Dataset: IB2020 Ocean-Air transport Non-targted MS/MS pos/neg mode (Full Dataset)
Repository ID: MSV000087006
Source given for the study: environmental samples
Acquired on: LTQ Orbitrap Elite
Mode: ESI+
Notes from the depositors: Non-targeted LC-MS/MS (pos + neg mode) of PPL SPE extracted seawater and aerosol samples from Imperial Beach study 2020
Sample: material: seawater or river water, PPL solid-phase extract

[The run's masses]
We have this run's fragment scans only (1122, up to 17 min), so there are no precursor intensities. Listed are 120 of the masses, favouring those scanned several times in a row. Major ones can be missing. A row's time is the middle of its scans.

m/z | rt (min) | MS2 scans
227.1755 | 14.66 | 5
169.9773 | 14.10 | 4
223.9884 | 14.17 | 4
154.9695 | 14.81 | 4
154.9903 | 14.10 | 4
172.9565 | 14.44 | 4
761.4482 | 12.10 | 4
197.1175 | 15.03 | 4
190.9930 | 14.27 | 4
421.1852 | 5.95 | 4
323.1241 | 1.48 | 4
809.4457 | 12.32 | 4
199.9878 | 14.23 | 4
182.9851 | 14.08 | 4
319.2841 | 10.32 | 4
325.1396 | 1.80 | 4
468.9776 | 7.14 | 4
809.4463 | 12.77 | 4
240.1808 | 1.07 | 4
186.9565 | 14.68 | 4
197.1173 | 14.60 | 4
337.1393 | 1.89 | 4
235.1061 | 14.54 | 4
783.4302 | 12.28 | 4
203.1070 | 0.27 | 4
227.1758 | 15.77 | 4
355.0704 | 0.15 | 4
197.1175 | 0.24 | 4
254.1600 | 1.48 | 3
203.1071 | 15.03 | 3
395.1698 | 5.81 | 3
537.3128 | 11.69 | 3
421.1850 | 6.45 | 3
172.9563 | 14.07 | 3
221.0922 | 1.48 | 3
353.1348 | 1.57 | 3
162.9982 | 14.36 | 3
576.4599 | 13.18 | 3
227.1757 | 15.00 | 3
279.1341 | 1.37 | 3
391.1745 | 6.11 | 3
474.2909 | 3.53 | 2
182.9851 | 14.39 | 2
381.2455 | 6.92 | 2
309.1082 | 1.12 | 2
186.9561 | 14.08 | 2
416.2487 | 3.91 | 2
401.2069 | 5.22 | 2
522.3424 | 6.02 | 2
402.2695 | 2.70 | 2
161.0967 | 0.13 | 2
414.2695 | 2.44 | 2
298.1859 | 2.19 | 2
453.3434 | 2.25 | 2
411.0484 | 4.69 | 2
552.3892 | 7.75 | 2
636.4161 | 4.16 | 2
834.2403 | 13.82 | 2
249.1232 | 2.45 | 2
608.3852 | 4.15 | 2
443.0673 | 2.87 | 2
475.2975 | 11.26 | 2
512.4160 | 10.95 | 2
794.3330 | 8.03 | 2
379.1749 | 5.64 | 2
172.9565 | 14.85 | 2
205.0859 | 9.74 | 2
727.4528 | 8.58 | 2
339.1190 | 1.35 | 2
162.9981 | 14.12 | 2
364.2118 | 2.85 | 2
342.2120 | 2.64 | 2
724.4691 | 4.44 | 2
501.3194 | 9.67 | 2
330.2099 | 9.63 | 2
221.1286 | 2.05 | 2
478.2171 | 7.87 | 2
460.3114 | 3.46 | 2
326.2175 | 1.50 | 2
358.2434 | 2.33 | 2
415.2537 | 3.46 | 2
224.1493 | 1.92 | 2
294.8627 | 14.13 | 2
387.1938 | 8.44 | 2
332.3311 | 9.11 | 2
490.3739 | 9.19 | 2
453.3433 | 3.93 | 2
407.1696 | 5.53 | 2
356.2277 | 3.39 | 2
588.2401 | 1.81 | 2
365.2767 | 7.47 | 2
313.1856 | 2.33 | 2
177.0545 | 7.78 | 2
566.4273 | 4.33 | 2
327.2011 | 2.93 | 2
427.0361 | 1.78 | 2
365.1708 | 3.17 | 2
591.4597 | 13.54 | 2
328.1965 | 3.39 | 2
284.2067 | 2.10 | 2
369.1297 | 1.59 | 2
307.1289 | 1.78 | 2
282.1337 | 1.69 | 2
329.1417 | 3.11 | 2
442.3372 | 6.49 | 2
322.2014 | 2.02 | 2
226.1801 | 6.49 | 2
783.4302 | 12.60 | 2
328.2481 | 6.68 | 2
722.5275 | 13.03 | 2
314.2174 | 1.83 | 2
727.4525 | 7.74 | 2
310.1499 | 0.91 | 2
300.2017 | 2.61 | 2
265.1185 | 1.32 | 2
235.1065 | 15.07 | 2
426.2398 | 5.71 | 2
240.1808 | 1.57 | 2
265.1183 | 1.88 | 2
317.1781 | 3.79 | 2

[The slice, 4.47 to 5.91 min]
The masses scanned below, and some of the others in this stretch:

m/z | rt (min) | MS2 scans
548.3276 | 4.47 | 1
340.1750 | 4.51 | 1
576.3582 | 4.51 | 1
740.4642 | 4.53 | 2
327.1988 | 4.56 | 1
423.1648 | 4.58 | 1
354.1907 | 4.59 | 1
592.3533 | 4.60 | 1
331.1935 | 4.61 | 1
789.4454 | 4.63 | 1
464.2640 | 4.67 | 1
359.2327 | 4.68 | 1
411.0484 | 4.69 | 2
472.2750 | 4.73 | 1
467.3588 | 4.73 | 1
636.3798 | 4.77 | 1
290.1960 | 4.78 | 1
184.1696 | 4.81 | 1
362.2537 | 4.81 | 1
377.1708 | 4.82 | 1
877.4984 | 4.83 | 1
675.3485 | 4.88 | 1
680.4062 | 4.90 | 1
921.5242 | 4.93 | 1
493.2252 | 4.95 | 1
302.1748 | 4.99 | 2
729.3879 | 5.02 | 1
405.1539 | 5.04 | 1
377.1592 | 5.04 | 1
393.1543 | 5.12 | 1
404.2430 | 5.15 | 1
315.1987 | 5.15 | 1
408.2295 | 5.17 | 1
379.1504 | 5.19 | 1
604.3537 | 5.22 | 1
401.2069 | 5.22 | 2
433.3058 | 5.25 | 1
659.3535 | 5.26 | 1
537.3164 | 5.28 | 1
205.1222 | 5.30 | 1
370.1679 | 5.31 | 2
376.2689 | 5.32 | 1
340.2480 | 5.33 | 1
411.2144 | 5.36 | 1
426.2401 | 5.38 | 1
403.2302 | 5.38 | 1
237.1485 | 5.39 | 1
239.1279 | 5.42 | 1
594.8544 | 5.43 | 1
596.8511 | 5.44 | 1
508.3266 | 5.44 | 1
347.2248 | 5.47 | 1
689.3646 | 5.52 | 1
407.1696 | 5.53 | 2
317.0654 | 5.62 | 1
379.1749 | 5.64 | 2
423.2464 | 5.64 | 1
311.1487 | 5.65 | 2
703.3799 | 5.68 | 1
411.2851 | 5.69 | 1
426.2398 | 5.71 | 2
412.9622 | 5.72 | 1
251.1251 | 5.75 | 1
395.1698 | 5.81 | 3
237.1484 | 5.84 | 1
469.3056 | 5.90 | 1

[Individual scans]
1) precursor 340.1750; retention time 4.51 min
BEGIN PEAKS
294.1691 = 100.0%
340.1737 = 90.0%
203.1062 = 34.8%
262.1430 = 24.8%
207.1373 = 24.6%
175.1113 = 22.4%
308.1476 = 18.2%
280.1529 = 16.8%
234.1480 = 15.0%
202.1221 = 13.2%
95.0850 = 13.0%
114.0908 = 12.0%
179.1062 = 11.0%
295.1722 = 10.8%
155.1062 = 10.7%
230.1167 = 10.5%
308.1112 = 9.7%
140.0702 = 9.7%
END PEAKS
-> Likely formula C17H25NO6 ([M+H]+, ion C17H26NO6+). Confidence 0.97. Likely class: Carboxylic acids and derivatives.
Peaks: 95.0850 C7H11+ | 114.0908 C6H12NO+ | 140.0702 C7H10NO2+ | 155.1062 C9H15O2+ (loss of C8H11NO4) | 175.1113 C12H15O+ (loss of C5H11NO5) | 179.1062 C11H15O2+ (loss of C6H11NO4) | 202.1221 C13H16NO+ (loss of C4H10O5) | 203.1062 C13H15O2+ (loss of C4H11NO4) | 207.1373 C13H19O2+ (loss of C4H7NO4) | 230.1167 C14H16NO2+ | 234.1480 C14H20NO2+ (loss of C3H6O4) | 262.1430 C15H20NO3+ (loss of C2H6O3) | 280.1529 C15H22NO4+ (loss of C2H4O2) | 294.1691 C16H24NO4+ (loss of CH2O2) | 308.1476 C16H22NO5+ (loss of CH4O) | 340.1737 C17H26NO6+ precursor

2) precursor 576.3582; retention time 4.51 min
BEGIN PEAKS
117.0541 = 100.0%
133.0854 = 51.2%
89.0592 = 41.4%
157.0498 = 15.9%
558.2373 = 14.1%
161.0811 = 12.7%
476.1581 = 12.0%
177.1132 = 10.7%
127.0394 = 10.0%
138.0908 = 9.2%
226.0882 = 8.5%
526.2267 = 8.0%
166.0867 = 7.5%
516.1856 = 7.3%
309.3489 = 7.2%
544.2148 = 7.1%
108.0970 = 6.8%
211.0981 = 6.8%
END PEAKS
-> Likely formula C25H50O13 ([M+NH4]+, ion C25H54NO13+). A better scan would help confirm this. Confidence 0.91.
Structure candidates for C25H50O13 [M+NH4]+, most likely first: COC(=O)CCCOCCOCCOCCOCCOCCOCCOCCOCCOCCOCCO (in silico), p=6% | CCOC(=O)CCOCCOCCOCCOCCOCCOCCOCCOCCOCCOCCO, p=5% | COCCOCCOCCOCCOCCOCCOCCOCCOCCOCCOCCC(=O)OC, p=3% | something else, p=86%
Peaks: 89.0592 C4H9O2+ | 117.0541 C5H9O3+ | 127.0394 C6H7O3+ | 133.0854 C6H13O3+ | 157.0498 C7H9O4+ | 177.1132 C11H15NO+•

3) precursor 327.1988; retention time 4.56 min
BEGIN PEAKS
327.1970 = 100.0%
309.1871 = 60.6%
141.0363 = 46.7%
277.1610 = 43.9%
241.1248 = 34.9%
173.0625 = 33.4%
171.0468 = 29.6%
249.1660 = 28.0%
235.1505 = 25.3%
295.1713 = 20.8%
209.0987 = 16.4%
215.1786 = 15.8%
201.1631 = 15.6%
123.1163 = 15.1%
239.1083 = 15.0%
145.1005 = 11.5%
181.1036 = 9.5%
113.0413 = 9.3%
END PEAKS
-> Composition C18H31O3S+; not identified further. Confidence 0.97.
Peaks: 113.0413 C6H9S+ | 123.1163 C9H15+ | 141.0363 C7H9OS+ (loss of C11H22O2) | 145.1005 C11H13+ | 171.0468 C8H11O2S+ (loss of C10H20O) | 173.0625 C8H13O2S+ (loss of C10H18O) | 181.1036 C11H17S+ (loss of C7H14O3) | 201.1631 C15H21+ | 209.0987 C12H17OS+ (loss of C6H14O2) | 215.1786 C16H23+ | 235.1505 C15H23S+ (loss of C3H8O3) | 239.1083 C13H19O2S+ (loss of C5H12O) | 241.1248 C13H21O2S+ (loss of C5H10O) | 249.1660 C16H25S+ (loss of C2H6O3) | 277.1610 C17H25OS+ | 295.1713 C17H27O2S+ (loss of CH4O) | 309.1871 C18H29O2S+ (loss of H2O) | 327.1970 C18H31O3S+ precursor

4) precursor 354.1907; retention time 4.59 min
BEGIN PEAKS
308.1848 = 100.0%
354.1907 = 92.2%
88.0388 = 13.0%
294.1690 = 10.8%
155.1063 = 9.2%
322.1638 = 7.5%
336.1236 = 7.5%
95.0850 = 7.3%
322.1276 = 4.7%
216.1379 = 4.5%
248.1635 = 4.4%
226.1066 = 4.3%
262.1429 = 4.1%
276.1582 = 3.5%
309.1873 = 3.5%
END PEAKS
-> Likely formula C18H27NO6 ([M+H]+, ion C18H28NO6+). Confidence 0.94. Likely class: Carboxylic acids and derivatives.
Peaks: 88.0388 C3H6NO2+ | 95.0850 C7H11+ | 155.1063 C9H15O2+ (loss of C9H13NO4) | 216.1379 C14H18NO+ (loss of C4H10O5) | 226.1066 C11H16NO4+ (loss of C7H12O2) | 248.1635 C15H22NO2+ (loss of C3H6O4) | 262.1429 C15H20NO3+ (loss of C3H8O3) | 294.1690 C16H24NO4+ (loss of C2H4O2) | 308.1848 C17H26NO4+ (loss of CH2O2) | 322.1638 C17H24NO5+ (loss of CH4O) | 354.1907 C18H28NO6+ precursor

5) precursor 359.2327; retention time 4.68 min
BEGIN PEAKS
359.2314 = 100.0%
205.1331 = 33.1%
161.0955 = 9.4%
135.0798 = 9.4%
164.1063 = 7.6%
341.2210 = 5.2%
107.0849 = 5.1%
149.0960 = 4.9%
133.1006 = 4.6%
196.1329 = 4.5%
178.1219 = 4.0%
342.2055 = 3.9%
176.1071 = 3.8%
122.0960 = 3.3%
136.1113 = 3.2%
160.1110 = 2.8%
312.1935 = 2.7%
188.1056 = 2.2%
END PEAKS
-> Composition C21H31N2O3+; not identified further. Confidence 0.93.
Peaks: 107.0849 C8H11+ | 122.0960 C8H12N+ | 133.1006 C10H13+ | 135.0798 C9H11O+ | 136.1113 C9H14N+ | 149.0960 C10H13O+ | 160.1110 C11H14N+ (loss of C10H17NO3) | 161.0955 C11H13O+ (loss of C10H18N2O2) | 164.1063 C10H14NO+ (loss of C11H17NO2) | 176.1071 C11H14NO+ (loss of C10H17NO2) | 178.1219 C11H16NO+ (loss of C10H15NO2) | 188.1056 C12H14NO+ (loss of C9H17NO2) | 196.1329 C11H18NO2+ (loss of C10H13NO) | 205.1331 C12H17N2O+ (loss of C9H14O2) | 312.1935 C20H26NO2+ (loss of CH5NO) | 341.2210 C21H29N2O2+ (loss of H2O) | 342.2055 C21H28NO3+ (loss of NH3) | 359.2314 C21H31N2O3+ precursor

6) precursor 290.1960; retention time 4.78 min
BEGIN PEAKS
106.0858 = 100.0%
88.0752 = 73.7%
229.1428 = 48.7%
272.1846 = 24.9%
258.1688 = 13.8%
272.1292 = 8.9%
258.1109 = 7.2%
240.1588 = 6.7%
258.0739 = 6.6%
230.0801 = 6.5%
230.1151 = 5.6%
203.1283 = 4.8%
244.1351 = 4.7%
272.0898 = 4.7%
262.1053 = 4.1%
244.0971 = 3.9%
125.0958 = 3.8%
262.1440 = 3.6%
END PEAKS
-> Likely formula C14H27NO5 ([M+H]+, ion C14H28NO5+). Confidence 1.00.
Structure candidates for C14H27NO5 [M+H]+, most likely first: O=C(O)CCCCCCCCC(=O)OCCNCCO (in silico), p=11% | 10-[bis(2-hydroxyethyl)amino]-10-oxodecanoic acid, O=C(O)CCCCCCCCC(=O)N(CCO)CCO (in silico), p=4% | something else, p=85%
Peaks: 88.0752 C4H10NO+ | 106.0858 C4H12NO2+ (loss of C10H16O3) | 229.1428 C12H21O4+ (loss of C2H7NO) | 240.1588 C13H22NO3+ | 258.1688 C13H24NO4+ (loss of CH4O) | 272.1846 C14H26NO4+ (loss of H2O)

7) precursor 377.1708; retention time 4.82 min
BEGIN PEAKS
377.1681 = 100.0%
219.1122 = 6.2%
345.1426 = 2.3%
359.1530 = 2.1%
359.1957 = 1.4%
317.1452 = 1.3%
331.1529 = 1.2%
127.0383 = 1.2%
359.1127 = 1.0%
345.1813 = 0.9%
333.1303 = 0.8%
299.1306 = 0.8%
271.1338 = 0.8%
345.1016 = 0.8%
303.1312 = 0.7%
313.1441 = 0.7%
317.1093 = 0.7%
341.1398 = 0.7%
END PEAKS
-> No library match. Formula: undetermined. Mass differences fit CH4O to 345.1426. Low-mass fragments fit 127.0383 C6H7O3+.

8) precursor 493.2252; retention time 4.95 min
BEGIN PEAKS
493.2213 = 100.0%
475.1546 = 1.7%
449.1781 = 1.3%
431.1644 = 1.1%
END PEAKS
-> Composition C20H38NaO12+; not identified further. This ion alone may not settle the call.

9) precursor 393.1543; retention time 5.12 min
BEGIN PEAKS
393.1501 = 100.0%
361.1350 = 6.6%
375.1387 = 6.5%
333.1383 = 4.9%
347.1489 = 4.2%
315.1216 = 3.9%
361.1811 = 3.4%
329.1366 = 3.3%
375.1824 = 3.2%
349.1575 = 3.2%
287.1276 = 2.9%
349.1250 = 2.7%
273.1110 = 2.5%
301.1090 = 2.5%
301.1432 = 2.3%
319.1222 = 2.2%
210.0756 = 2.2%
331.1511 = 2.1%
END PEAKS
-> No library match. Formula: undetermined. Mass differences fit CH2O2 + H2O to 329.1366.

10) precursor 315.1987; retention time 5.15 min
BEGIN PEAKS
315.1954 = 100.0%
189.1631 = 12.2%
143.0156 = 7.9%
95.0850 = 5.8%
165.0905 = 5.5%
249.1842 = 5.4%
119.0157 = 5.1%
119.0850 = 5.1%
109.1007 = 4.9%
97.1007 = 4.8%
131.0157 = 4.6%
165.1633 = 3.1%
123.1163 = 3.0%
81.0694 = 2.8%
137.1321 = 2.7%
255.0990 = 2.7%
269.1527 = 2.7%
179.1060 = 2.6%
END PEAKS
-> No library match. Candidate ion formulas, none certain: C17H31O3S+ 0.58. Under C17H31O3S+: peaks explained: 249.1842 C16H25O2+, 189.1631 C14H21+, 179.1060 C11H15O2+, 165.1633 C12H21+, 165.0905 C10H13O2+, 143.0156 C6H7O2S+, 137.1321 C10H17+, 131.0157 C5H7O2S+, 123.1163 C9H15+, 119.0850 C9H11+, 119.0157 C4H7O2S+, 109.1007 C8H13+, 97.1007 C7H13+, 95.0850 C7H11+, 81.0694 C6H9+.

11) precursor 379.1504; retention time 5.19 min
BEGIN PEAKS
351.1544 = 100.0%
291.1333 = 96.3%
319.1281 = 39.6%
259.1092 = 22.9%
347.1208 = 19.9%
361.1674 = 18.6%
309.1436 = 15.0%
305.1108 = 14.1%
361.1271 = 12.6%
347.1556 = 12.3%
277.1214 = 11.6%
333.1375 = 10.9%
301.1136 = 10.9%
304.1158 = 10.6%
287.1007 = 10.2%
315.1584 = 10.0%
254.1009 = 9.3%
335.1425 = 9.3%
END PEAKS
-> Best ion formula, uncertain: C18H23N2O7+. Confidence 0.82.
Peaks: 254.1009 C12H16NO5+ (loss of C6H7NO2) | 287.1007 C15H15N2O4+ (loss of C3H8O3) | 291.1333 C15H19N2O4+ (loss of C3H4O3) | 301.1136 C13H19NO7+• | 304.1158 C16H18NO5+ (loss of C2H5NO2) | 309.1436 C15H21N2O5+ (loss of C3H2O2) | 319.1281 C16H19N2O5+ (loss of C2H4O2) | 351.1544 C17H23N2O6+ (loss of CO)

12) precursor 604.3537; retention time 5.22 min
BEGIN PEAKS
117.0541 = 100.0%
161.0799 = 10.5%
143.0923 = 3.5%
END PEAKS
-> Likely formula C26H50O14 ([M+NH4]+, ion C26H54NO14+). Confidence 0.92. Likely class: Carboxylic acids and derivatives. A better scan would help confirm this.
Structure candidates for C26H50O14 [M+NH4]+, most likely first: CCOC(=O)CCOCCOCCOCCOCCOCCOCCOCCOCCOCCOCC(=O)OC, p=42% | COC(=O)CCOCCOCCOCCOCCOCCOCCOCCOCCOCCOCCC(=O)OC, p=12% | something else, p=46%
Peaks: 117.0541 C5H9O3+ | 161.0799 C7H13O4+

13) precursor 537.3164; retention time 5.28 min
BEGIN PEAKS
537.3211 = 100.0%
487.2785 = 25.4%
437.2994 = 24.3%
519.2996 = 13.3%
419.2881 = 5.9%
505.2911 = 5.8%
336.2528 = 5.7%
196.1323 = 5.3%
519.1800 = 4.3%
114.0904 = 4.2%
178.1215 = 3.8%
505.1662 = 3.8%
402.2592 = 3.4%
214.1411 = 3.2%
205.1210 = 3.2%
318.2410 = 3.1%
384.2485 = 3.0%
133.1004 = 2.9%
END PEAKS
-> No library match. Formula: undetermined. Low-mass fragments fit 133.1004 C10H13+, 114.0904 C6H12NO+.

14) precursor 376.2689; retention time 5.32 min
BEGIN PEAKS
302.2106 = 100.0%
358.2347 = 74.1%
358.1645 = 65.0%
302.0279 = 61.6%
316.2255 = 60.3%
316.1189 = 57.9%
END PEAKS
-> Composition C19H38NO6+; not identified further. A better scan would help confirm this.

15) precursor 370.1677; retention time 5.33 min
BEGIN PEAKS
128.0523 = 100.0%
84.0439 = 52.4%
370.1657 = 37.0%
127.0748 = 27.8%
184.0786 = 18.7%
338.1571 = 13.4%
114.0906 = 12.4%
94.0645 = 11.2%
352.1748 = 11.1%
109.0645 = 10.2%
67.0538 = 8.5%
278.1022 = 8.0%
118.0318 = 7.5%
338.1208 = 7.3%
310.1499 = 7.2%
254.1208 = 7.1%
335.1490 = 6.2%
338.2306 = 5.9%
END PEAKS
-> Likely formula C18H27NO5S ([M+H]+, ion C18H28NO5S+). Confidence 0.80.
Peaks: 67.0538 C5H7+ | 84.0439 C4H6NO+ | 94.0645 C6H8N+ | 109.0645 C7H9O+ | 114.0906 C6H12NO+ | 118.0318 C4H8NOS+ | 127.0748 C7H11O2+ | 128.0523 C6H10NS+ | 184.0786 C9H14NOS+ (loss of C9H14O4) | 254.1208 C13H20NO2S+ (loss of C5H8O3) | 370.1657 C18H28NO5S+ precursor

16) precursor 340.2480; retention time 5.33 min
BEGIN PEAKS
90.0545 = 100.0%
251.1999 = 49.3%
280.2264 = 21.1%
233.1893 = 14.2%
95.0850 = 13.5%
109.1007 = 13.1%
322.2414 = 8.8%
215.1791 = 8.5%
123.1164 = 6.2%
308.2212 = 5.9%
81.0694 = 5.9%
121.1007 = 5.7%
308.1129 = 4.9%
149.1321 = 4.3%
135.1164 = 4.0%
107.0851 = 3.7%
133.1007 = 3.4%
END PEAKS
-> Tentatively the lipid FA 16:2;O amide of alanine (C19H33NO4, [M+H]+). Confidence 0.67.
Peaks: 81.0694 C6H9+ | 90.0545 C3H8NO2+ | 95.0850 C7H11+ | 109.1007 C8H13+ | 121.1007 C9H13+ | 123.1164 C9H15+ | 135.1164 C10H15+ | 149.1321 C11H17+ (loss of C8H17NO4) | 215.1791 C16H23+ | 233.1893 C16H25O+ (loss of C3H9NO3) | 251.1999 C16H27O2+ (loss of C3H7NO2) | 280.2264 C17H30NO2+ (loss of C2H4O2) | 308.2212 C18H30NO3+ (loss of CH4O)

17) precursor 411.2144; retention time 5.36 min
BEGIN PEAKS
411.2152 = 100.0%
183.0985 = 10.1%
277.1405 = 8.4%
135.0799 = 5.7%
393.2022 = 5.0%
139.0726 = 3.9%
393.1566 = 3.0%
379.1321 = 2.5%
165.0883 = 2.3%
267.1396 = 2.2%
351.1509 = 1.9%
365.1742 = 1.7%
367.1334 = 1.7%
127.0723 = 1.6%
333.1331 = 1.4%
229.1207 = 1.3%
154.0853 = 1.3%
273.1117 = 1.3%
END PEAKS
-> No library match. Formula: undetermined. Mass differences fit H2O to 393.2022. Low-mass fragments fit 154.0853 C8H12NO2+, 135.0799 C9H11O+.

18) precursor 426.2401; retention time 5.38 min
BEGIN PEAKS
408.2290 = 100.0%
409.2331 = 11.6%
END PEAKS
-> Likely formula C23H36ClNO4 ([M+H]+, ion C23H37ClNO4+). Confidence 0.82.
Structure candidates for C23H36ClNO4 [M+H]+, most likely first: CC(=CCC1CCCC2(CCCC2C(C)C=CC(O)C=C(Cl)CCO)N1)C(=O)O, p=45% | something else, p=55%
Peaks: 408.2290 C23H35ClNO3+ (loss of H2O)

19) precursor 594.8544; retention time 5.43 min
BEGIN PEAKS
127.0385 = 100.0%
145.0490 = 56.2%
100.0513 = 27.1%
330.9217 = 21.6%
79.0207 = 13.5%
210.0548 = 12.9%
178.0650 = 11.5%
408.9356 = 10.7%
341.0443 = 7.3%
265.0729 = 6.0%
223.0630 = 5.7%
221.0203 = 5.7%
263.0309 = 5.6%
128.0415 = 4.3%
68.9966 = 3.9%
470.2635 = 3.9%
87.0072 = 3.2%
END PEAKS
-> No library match. Formula: undetermined. Low-mass fragments fit 145.0490 C6H9O4+, 127.0385 C6H7O3+.

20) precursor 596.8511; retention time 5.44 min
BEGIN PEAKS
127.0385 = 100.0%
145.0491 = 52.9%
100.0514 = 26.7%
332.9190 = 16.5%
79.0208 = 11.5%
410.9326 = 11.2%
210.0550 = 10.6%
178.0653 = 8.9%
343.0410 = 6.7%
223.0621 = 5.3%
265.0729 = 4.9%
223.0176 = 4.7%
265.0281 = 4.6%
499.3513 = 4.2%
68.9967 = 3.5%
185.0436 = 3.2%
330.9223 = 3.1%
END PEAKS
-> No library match. Formula: undetermined. Low-mass fragments fit 145.0491 C6H9O4+, 127.0385 C6H7O3+.

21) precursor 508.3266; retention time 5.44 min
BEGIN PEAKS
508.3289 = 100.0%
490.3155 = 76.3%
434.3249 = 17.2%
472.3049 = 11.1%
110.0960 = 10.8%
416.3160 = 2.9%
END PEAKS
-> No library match. Candidate ion formulas, none certain: C28H46NO7+ 0.95. Under C28H46NO7+: fragment formulas: 490.3155 C28H44NO6+, 472.3049 C28H42NO5+, 434.3249 C26H44NO4+, 110.0960 C7H12N+. Mass differences fit C2H2O3 to 434.3249.

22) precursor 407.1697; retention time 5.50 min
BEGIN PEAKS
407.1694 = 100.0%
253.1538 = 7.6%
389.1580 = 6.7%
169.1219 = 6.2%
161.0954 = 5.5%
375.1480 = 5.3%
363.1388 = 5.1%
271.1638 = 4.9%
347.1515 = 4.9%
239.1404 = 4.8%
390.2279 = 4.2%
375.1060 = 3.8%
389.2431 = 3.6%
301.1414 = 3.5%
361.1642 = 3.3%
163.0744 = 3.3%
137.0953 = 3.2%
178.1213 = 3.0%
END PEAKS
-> Likely formula C21H26O8 ([M+H]+, ion C21H27O8+).

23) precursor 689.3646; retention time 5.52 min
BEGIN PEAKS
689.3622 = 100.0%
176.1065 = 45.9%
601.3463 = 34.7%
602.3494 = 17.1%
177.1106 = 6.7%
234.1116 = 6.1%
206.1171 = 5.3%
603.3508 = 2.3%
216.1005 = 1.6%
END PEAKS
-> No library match. Candidate ion formulas, none certain: C36H53N2O11+ 0.27.

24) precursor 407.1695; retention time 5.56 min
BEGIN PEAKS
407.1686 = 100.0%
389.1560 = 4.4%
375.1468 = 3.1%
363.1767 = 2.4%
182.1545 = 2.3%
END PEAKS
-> Composition C21H27O8+; not identified further. A better scan would help confirm this.

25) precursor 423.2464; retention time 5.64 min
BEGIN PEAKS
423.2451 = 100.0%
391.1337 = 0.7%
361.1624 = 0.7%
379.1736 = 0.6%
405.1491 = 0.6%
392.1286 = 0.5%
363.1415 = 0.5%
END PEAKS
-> Composition C20H36N2NaO6+; not identified further. This ion alone may not settle the call.

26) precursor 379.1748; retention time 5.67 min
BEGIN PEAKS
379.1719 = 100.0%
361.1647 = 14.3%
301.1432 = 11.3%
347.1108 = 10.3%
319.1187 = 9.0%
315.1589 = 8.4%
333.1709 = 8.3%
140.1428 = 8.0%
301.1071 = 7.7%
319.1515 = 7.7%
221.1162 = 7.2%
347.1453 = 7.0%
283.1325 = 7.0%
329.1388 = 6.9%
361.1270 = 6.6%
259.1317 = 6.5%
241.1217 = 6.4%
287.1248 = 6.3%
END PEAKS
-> Likely formula C20H26O7 ([M+H]+, ion C20H27O7+).

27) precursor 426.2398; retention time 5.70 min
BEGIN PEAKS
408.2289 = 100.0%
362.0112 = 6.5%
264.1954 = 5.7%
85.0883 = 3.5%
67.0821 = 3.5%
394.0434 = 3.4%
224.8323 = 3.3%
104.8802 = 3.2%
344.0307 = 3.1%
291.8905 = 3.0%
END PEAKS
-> Likely formula C23H36ClNO4 ([M+H]+, ion C23H37ClNO4+). A better scan would help confirm this. Confidence 0.77.
Structure candidates for C23H36ClNO4 [M+H]+, most likely first: CC(=CCC1CCCC2(CCCC2C(C)C=CC(O)C=C(Cl)CCO)N1)C(=O)O, p=32% | something else, p=68%
Peaks: 264.1954 C16H26NO2+ (loss of C7H11ClO2) | 408.2289 C23H35ClNO3+ (loss of H2O)

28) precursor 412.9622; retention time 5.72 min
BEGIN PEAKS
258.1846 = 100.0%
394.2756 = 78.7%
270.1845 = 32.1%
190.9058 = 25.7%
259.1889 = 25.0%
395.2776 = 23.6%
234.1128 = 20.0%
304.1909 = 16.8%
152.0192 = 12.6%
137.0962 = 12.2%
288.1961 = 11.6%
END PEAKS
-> Likely inorganic or metal-containing ion. A better scan would help confirm this. Confidence 0.78.

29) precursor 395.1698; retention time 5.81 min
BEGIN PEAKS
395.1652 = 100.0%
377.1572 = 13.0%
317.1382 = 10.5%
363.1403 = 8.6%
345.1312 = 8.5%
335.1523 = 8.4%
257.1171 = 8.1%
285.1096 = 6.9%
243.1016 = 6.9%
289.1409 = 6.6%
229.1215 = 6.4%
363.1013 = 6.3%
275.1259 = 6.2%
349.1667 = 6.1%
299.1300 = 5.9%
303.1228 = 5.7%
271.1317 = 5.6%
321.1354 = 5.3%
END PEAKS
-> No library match. Formula: undetermined. Mass differences fit H2O to 377.1572.

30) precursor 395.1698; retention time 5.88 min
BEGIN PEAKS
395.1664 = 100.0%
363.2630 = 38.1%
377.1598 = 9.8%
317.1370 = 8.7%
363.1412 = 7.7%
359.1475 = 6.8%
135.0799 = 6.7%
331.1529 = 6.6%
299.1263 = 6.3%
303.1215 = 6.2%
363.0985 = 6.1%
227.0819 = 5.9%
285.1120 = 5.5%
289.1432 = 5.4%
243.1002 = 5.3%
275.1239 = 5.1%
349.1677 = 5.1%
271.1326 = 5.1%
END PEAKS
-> Likely formula C20H26O8 ([M+H]+, ion C20H27O8+).

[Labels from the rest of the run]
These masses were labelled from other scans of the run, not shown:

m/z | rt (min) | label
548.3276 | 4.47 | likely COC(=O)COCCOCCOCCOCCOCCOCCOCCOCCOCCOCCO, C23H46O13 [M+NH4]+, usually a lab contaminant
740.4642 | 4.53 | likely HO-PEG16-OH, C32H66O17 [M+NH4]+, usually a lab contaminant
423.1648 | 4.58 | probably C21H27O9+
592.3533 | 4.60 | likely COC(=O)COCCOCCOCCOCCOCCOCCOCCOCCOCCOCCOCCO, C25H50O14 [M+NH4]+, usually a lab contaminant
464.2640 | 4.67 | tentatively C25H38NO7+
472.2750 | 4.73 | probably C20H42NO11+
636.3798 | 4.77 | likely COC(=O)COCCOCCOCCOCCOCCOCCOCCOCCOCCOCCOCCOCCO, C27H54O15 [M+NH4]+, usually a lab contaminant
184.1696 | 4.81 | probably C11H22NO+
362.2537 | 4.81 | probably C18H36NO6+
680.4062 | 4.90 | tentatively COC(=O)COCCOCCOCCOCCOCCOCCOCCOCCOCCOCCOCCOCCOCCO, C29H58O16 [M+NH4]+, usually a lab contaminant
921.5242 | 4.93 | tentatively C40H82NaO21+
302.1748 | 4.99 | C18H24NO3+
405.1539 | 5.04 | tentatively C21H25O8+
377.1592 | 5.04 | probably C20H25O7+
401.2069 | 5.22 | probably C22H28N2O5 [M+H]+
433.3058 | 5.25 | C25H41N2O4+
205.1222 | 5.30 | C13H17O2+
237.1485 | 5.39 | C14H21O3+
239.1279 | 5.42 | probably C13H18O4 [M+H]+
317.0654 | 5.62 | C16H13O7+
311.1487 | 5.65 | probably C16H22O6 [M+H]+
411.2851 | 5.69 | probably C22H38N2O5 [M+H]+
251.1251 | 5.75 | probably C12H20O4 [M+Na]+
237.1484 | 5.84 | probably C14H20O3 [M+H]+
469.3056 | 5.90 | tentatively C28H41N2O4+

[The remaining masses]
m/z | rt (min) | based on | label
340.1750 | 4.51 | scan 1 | probably C17H25NO6 [M+H]+
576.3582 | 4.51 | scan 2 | probably C25H50O13 [M+NH4]+
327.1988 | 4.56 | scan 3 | C18H31O3S+
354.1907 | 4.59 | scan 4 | probably C18H27NO6 [M+H]+
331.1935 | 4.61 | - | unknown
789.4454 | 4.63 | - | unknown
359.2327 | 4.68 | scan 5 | C21H31N2O3+
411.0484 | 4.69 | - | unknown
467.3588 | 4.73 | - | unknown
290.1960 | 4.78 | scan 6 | probably C14H27NO5 [M+H]+
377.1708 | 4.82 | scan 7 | unknown
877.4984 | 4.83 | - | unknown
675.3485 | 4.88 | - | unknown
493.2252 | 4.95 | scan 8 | probably C20H38NaO12+
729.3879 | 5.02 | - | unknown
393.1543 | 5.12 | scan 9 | unknown
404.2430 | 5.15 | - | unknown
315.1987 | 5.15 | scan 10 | unknown
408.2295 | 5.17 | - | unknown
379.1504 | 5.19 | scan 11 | tentatively C18H23N2O7+
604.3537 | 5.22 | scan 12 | probably C26H50O14 [M+NH4]+
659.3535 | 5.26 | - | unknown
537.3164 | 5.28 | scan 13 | unknown
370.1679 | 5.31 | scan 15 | probably C18H27NO5S [M+H]+
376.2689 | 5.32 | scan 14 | probably C19H38NO6+
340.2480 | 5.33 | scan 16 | tentatively FA 16:2;O amide of alanine, C19H33NO4 [M+H]+
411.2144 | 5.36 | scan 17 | unknown
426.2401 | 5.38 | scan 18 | probably C23H36ClNO4 [M+H]+
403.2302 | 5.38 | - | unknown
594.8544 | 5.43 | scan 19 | unknown
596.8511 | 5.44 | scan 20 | unknown
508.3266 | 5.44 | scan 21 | unknown
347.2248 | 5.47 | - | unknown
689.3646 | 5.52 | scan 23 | unknown
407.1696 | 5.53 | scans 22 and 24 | probably C21H26O8 [M+H]+
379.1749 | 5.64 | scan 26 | probably C20H26O7 [M+H]+
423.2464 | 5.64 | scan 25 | probably C20H36N2NaO6+
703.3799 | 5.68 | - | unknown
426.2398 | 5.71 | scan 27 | probably C23H36ClNO4 [M+H]+
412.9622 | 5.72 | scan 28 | probably an inorganic or metal-containing ion
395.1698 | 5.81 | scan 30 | probably C20H26O8 [M+H]+